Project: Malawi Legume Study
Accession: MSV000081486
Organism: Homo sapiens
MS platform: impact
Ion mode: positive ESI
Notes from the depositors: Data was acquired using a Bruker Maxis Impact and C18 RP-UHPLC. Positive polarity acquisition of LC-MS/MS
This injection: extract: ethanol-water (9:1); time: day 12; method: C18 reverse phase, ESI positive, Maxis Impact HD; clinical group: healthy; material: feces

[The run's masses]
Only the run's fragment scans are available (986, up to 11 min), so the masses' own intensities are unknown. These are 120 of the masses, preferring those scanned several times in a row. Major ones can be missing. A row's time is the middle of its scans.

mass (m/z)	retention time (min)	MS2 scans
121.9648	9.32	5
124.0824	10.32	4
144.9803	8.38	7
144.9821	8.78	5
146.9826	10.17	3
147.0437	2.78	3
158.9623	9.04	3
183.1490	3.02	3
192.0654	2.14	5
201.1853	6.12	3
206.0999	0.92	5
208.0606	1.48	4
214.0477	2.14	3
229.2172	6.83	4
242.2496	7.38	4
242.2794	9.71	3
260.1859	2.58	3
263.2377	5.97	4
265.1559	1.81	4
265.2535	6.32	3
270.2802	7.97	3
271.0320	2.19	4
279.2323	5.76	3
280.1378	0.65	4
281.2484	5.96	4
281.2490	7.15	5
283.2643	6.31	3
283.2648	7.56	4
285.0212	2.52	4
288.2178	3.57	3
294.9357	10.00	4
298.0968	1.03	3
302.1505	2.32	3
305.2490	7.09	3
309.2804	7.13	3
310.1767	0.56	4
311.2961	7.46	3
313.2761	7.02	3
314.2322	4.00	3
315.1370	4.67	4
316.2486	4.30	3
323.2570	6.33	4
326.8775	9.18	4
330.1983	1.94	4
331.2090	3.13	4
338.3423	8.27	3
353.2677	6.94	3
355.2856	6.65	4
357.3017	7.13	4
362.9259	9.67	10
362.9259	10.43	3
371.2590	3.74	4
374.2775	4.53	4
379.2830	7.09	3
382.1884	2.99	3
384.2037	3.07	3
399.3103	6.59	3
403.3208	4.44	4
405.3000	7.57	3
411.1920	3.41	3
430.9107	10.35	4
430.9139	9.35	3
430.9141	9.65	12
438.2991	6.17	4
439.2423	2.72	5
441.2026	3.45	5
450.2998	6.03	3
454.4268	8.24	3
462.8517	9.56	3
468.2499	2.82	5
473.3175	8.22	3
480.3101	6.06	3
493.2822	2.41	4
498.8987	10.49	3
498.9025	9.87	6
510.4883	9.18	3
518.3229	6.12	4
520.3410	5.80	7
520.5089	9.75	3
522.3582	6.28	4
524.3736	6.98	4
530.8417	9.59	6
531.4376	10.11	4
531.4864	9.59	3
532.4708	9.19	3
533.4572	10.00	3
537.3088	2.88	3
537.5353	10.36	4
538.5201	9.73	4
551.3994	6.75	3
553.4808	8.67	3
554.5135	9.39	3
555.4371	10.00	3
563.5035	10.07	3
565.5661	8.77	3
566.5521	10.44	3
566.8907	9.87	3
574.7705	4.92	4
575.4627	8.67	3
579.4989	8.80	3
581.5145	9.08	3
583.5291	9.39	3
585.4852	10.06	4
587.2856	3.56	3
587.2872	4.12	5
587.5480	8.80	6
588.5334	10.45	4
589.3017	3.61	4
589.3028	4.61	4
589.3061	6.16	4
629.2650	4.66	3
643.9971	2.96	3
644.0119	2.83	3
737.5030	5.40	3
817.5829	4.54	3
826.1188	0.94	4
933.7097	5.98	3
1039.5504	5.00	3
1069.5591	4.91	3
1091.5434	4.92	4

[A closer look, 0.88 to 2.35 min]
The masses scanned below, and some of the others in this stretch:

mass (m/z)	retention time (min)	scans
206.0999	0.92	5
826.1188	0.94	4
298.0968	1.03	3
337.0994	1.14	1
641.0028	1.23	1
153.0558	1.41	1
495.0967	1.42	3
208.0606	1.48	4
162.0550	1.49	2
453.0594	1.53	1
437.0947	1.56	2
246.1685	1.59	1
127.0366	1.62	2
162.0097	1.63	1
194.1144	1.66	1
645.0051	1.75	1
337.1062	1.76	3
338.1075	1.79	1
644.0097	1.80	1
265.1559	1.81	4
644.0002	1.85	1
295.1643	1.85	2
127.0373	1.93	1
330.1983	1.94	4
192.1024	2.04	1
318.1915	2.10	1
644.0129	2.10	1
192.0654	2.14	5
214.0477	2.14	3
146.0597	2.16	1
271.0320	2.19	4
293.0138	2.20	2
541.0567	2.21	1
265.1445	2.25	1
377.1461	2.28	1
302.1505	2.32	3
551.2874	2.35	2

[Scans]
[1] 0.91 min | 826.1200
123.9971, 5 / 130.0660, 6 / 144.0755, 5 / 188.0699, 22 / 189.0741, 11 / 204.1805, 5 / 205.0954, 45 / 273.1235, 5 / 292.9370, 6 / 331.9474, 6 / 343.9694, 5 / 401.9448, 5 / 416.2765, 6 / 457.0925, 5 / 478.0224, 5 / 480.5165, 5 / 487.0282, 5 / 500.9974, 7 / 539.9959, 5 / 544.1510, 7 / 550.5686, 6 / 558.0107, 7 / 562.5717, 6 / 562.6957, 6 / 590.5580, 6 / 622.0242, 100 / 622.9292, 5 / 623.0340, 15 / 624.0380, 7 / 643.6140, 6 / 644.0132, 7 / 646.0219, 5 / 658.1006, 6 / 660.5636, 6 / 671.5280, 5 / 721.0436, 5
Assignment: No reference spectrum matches. Formula: undetermined. Mass differences fit C8H13NO5 to 623.0340. Fragments with one fitting formula: 130.0660 C9H8N+.

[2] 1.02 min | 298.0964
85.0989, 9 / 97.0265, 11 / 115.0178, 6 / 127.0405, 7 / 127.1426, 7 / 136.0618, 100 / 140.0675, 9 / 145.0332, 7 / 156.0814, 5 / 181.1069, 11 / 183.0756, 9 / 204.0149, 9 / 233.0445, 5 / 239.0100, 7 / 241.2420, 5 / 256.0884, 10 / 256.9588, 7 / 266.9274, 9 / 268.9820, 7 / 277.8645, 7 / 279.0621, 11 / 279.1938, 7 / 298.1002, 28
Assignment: [M+H]+ of C11H15N5O3S; a weak lead is 5'-methylthioadenosine, CSCC1OC(n2cnc3c(N)ncnc32)C(O)C1O or something close to it. Class: 5'-deoxyribonucleosides.
Peak formulas, by exact mass:
  127.0405 C6H7O3+
  136.0618 C5H6N5+
  145.0332 C6H9O2S+
  181.1069 C8H13N4O+
  183.0756 C8H11N2O3+
  298.1002 C11H16N5O3S+ (precursor)
Candidates for C11H15N5O3S [M+H]+, with the chance of each:
  5'-methylthioadenosine, CSCC1OC(n2cnc3c(N)ncnc32)C(O)C1O, p=34%
  CSC1C(O)C(CO)OC1n1cnc2c(N)ncnc21, p=10%
  CC1(n2cnc3c(N)ncnc32)OC(CO)C(O)C1S, p=4%
  not listed, p=52%

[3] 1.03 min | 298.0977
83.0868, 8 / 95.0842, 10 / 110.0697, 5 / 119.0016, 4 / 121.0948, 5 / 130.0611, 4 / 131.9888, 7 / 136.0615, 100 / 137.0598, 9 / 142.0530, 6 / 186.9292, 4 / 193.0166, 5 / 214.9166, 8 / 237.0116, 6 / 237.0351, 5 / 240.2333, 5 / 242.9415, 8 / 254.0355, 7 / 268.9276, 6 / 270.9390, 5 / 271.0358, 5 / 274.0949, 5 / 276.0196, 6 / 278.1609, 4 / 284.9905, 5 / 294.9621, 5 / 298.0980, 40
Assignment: [M+H]+ of C11H15N5O3S; a weak lead is 5'-methylthioadenosine, CSCC1OC(n2cnc3c(N)ncnc32)C(O)C1O or something close to it. A better scan would help confirm this.
Peak formulas, by exact mass:
  83.0868 C6H11+
  95.0842 C7H11+
  110.0697 C5H8N3+
  130.0611 C4H8N3O2+
  136.0615 C5H6N5+
  137.0598 C8H9O2+
  193.0166 C7H5N4OS+
  237.0351 C10H9N2O3S+ (loss of CH7N3)
  254.0355 C8H8N5O3S+ (loss of C3H8)
  298.0980 C11H16N5O3S+ (precursor)
Candidates for C11H15N5O3S [M+H]+, with the chance of each:
  5'-methylthioadenosine, CSCC1OC(n2cnc3c(N)ncnc32)C(O)C1O, p=25%
  CC1(n2cnc3c(N)ncnc32)OC(CO)C(O)C1S, p=3%
  not listed, p=72%

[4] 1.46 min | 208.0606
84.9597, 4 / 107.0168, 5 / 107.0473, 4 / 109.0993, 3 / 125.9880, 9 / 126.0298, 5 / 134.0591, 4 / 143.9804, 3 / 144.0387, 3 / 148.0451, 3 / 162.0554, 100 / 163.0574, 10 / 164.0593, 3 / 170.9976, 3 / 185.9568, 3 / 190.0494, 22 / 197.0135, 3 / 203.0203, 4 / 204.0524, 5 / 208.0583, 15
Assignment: C10H10NO4+; most likely C10H9NO4 as [M+H]+. No structure assigned. A better scan would help confirm this.
Peak formulas, by exact mass:
  134.0591 C8H8NO+ (loss of C2H2O3)
  162.0554 C9H8NO2+ (loss of CH2O2)
  190.0494 C10H8NO3+ (loss of H2O)
  208.0583 C10H10NO4+ (precursor)
Candidates for C10H9NO4 [M+H]+, with the chance of each:
  2-(6-hydroxy-2-oxo-1,3-dihydroindol-3-yl)acetic acid, O=C(O)CC1C(=O)Nc2cc(O)ccc21, p=15%
  2-(5-hydroxy-2-oxo-1,3-dihydroindol-3-yl)acetic acid, O=C(O)CC1C(=O)Nc2ccc(O)cc21 (in silico), p=6%
  not listed, p=79%

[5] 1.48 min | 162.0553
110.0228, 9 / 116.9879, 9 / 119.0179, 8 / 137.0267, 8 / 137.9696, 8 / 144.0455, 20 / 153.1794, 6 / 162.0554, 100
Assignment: Best ion formula, uncertain: C9H8NO2+. Possibly formed in the source.

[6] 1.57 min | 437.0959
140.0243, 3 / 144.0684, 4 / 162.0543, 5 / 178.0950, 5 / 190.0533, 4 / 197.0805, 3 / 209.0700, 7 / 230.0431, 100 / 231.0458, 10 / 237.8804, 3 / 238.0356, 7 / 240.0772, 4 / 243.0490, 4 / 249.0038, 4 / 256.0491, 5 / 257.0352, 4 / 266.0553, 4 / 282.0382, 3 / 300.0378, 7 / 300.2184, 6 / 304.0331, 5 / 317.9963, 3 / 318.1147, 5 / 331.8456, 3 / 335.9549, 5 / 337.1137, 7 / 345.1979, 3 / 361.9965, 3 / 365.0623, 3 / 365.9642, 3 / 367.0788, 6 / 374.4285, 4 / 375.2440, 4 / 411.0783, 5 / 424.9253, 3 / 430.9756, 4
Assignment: Elutes with scan 4, and the two masses fit one molecule, C10H9NO4, as [M+H]+ there and [2M+Na]+ here. So this ion is probably C20H18N2NaO8+.
Peak formulas, by exact mass:
  162.0543 C9H8NO2+
  238.0356 C10H8NO6+
  240.0772 C16H11NNa+
  337.1137 C17H18N2NaO4+ (loss of C3O4)

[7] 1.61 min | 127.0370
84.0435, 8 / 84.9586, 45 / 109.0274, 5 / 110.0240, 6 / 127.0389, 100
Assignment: Reads as inorganic or metal-containing ion. A better scan would help confirm this.

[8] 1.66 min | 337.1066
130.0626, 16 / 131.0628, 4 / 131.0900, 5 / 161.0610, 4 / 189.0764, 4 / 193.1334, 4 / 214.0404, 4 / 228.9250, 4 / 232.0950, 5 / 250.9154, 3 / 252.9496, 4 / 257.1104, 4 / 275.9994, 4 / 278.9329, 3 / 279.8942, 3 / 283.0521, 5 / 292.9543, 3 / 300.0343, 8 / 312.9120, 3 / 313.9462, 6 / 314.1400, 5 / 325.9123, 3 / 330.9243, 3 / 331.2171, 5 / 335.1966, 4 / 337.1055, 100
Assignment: Best ion formula, uncertain: C18H18NaO5+. This ion alone may not settle the call.

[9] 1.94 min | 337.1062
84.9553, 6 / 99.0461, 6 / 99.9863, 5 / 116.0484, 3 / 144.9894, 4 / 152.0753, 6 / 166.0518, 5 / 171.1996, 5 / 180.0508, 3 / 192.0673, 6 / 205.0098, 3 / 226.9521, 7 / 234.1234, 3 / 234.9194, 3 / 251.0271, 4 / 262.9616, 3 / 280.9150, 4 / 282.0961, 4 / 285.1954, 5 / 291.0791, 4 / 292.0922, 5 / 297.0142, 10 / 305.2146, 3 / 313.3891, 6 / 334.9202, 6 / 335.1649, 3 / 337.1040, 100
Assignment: The ion is C18H18NaO5+. This ion alone may not settle the call.

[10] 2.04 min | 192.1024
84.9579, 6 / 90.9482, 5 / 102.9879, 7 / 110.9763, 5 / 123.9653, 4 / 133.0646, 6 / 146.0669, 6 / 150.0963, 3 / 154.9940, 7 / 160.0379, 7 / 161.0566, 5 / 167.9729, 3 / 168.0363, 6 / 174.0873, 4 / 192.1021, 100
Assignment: Best ion formula, uncertain: C11H14NO2+.

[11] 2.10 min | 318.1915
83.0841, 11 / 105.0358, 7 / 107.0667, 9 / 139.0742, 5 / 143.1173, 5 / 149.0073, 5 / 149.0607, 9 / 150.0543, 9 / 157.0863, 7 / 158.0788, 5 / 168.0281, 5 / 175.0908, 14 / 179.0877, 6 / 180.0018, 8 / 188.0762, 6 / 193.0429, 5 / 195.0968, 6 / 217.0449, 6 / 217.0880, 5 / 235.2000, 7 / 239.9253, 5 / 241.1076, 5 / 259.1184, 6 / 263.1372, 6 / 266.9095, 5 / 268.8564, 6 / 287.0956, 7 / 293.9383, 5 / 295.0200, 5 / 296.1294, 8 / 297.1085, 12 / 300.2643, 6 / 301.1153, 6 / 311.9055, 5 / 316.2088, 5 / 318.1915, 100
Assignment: Best ion formula, uncertain: C15H28NO6+. A better scan would help confirm this.

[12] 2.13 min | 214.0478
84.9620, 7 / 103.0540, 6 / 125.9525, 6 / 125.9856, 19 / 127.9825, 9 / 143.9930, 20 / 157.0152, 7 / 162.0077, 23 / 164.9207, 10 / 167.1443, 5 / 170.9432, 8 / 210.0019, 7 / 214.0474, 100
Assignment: The ion is C10H9NNaO3+. This ion alone may not settle the call.

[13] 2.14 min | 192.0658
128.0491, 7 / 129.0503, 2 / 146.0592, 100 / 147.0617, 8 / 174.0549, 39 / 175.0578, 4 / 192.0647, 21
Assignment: Likely (2-oxo-2,3-dihydro-1H-indol-3-yl)acetic acid, O=C(O)CC1C(O)=Nc2ccccc21 (C10H9NO3, [M+H]+). Class: Indoles and derivatives.
Peak formulas, by exact mass:
  128.0491 C9H6N+ (loss of CH2O2 + H2O)
  146.0592 C9H8NO+ (loss of CH2O2)
  174.0549 C10H8NO2+ (loss of H2O)
  192.0647 C10H10NO3+ (precursor)
Candidates for C10H9NO3 [M+H]+, with the chance of each:
  (2-oxo-2,3-dihydro-1H-indol-3-yl)acetic acid, O=C(O)CC1C(O)=Nc2ccccc21, p=78%
  4-hydroxy-1,2-dihydroquinoline-2-carboxylic acid, O=C(O)C1C=C(O)c2ccccc2N1, p=3%
  not listed, p=19%

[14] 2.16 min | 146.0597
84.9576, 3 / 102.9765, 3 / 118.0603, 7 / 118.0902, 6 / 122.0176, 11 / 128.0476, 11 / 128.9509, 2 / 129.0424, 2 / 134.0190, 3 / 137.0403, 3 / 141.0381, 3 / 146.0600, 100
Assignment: The ion is C9H8NO+. A better scan would help confirm this.

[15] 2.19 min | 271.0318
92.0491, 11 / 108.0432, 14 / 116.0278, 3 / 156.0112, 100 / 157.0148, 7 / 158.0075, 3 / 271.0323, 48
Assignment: C9H10N4O2S2, seen as [M+H]+. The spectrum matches sulfamethizole, Cc1nnc(NS(=O)(=O)c2ccc(N)cc2)s1 (MSI level 2).
Peak formulas, by exact mass:
  92.0491 C6H6N+
  116.0278 C3H6N3S+
  156.0112 C6H6NO2S+
  271.0323 C9H11N4O2S2+ (precursor)

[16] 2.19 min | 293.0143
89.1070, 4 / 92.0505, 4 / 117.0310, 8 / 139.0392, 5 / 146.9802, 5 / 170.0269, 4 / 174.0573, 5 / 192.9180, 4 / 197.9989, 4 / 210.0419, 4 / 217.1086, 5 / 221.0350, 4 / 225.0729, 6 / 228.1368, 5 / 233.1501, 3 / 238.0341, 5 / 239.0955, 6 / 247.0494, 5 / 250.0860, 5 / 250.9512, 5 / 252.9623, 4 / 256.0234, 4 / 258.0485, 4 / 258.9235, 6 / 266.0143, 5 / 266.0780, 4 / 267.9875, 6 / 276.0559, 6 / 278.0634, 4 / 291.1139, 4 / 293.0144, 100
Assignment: Appears at about the same time as scan 15, and the two masses fit one molecule, C9H10N4O2S2, as [M+H]+ there and [M+Na]+ here. So this ion is probably C9H10N4NaO2S2+.

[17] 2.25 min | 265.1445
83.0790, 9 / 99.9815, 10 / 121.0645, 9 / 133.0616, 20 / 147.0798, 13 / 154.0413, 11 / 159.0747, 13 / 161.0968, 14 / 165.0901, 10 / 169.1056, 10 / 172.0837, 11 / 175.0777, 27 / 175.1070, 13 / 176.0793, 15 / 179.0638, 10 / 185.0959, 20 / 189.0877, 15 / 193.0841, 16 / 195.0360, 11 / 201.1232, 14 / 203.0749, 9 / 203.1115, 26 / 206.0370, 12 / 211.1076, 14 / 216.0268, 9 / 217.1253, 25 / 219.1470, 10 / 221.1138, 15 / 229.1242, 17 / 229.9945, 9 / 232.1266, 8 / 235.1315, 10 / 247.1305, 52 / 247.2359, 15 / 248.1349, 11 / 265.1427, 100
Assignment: C15H21O4+; most likely C15H20O4 as [M+H]+. No structure assigned. Some main peaks are unassigned, so the spectrum may be mixed.

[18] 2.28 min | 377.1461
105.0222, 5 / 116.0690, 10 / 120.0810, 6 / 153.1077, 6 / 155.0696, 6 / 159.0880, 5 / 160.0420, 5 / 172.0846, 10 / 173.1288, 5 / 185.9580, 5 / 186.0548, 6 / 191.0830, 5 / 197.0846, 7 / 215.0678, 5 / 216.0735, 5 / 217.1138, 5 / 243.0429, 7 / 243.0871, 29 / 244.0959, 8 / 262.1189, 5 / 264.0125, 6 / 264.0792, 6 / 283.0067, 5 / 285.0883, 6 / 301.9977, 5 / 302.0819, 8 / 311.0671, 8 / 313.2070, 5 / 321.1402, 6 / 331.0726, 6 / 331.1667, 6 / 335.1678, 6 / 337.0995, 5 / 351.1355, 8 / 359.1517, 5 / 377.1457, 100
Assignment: [M+H]+ of C17H20N4O6; best candidate, uncertain: Riboflavin, Cc1cc2nc3c(=O)[nH]c(=O)nc-3n(CC(O)C(O)C(O)CO)c2cc1C. Class: Pteridines and derivatives.
Peak formulas, by exact mass:
  120.0810 C8H10N+
  155.0696 C8H11O3+
  159.0880 C5H11N4O2+
  186.0548 C11H8NO2+
  191.0830 C10H11N2O2+
  215.0678 C8H11N2O5+
  244.0959 C14H14NO3+
  262.1189 C13H16N3O3+
  264.0792 C15H10N3O2+
  285.0883 C15H13N2O4+ (loss of C2H8N2O2)
  377.1457 C17H21N4O6+ (precursor)
Candidates for C17H20N4O6 [M+H]+, with the chance of each:
  Riboflavin, Cc1cc2nc3c(=O)[nH]c(=O)nc-3n(CC(O)C(O)C(O)CO)c2cc1C, p=58%
  Cc1ccc2c(nc3c(=O)[nH]c(=O)nc-3n2CC(O)C(O)C(O)CO)c1C, p=9%
  not listed, p=33%

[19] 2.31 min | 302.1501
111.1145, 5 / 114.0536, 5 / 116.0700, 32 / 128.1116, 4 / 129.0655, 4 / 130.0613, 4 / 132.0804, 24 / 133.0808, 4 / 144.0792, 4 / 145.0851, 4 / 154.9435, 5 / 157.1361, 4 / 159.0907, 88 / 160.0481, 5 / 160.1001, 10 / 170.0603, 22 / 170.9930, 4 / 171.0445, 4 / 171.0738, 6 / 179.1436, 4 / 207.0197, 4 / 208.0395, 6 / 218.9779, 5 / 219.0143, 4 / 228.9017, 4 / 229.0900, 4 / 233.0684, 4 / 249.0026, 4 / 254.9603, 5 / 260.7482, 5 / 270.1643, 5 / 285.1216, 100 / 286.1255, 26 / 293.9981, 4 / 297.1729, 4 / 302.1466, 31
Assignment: [M+H]+ of C16H19N3O3; probably trp-pro, NC(Cc1c[nH]c2ccccc12)C(=O)N1CCCC1C(=O)O or a near isomer. Class: Carboxylic acids and derivatives.
Peak formulas, by exact mass:
  114.0536 C5H8NO2+
  116.0700 C5H10NO2+
  130.0613 C4H8N3O2+
  132.0804 C9H10N+
  159.0907 C10H11N2+
  170.0603 C11H8NO+
  171.0445 C11H7O2+
  285.1216 C16H17N2O3+ (loss of NH3)
  302.1466 C16H20N3O3+ (precursor)

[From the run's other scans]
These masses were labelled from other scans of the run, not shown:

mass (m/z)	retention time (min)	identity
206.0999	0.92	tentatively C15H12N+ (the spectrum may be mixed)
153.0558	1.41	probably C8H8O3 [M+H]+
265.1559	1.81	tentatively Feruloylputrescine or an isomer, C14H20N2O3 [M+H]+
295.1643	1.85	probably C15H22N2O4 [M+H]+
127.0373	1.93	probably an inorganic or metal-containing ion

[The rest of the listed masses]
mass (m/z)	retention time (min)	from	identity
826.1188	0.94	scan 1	unassigned
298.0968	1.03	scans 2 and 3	tentatively 5'-methylthioadenosine or an isomer, C11H15N5O3S [M+H]+
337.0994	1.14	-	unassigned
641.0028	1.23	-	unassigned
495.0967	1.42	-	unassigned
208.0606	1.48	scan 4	probably C10H9NO4 [M+H]+
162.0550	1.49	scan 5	tentatively C9H8NO2+
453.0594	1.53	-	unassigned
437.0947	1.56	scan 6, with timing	probably [2M+Na]+ of the molecule that gives 208.0606 (C10H9NO4)
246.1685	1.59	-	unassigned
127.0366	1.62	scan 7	probably an inorganic or metal-containing ion
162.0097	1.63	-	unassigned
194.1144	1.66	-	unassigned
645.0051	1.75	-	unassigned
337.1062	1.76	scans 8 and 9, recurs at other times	tentatively C18H18NaO5+ (perhaps background, or a peak's tail)
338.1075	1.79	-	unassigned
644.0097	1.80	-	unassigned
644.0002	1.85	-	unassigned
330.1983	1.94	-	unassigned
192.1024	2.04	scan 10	tentatively C11H14NO2+
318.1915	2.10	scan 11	tentatively C15H28NO6+
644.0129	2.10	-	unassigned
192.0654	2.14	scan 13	likely (2-oxo-2,3-dihydro-1H-indol-3-yl)acetic acid, C10H9NO3 [M+H]+
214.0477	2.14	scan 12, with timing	probably [M+Na]+ of the molecule that gives 192.0654 (likely (2-oxo-2,3-dihydro-1H-indol-3-yl)acetic acid)
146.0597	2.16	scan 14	probably C9H8NO+
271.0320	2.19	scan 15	putatively sulfamethizole, C9H10N4O2S2 [M+H]+, often an added standard
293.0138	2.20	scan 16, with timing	probably [M+Na]+ of the molecule that gives 271.0320 (putatively sulfamethizole), often an added standard
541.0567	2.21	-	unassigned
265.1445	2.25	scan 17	probably C15H20O4 [M+H]+ (the spectrum may be mixed)
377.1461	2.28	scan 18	tentatively Riboflavin, C17H20N4O6 [M+H]+
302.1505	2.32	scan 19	likely trp-pro or an isomer, C16H19N3O3 [M+H]+
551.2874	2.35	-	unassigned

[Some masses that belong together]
- At 1.48 min, 2 masses probably come from one molecule, C10H9NO4: 208.0606 [M+H]+ and 437.0947 [2M+Na]+.
- At 2.14 min, 2 masses probably come from one molecule, likely (2-oxo-2,3-dihydro-1H-indol-3-yl)acetic acid (C10H9NO3): 192.0654 [M+H]+ and 214.0477 [M+Na]+.
- At 2.19 min, 2 masses probably come from one molecule, putatively sulfamethizole (C9H10N4O2S2), often an added standard: 271.0320 [M+H]+ and 293.0138 [M+Na]+.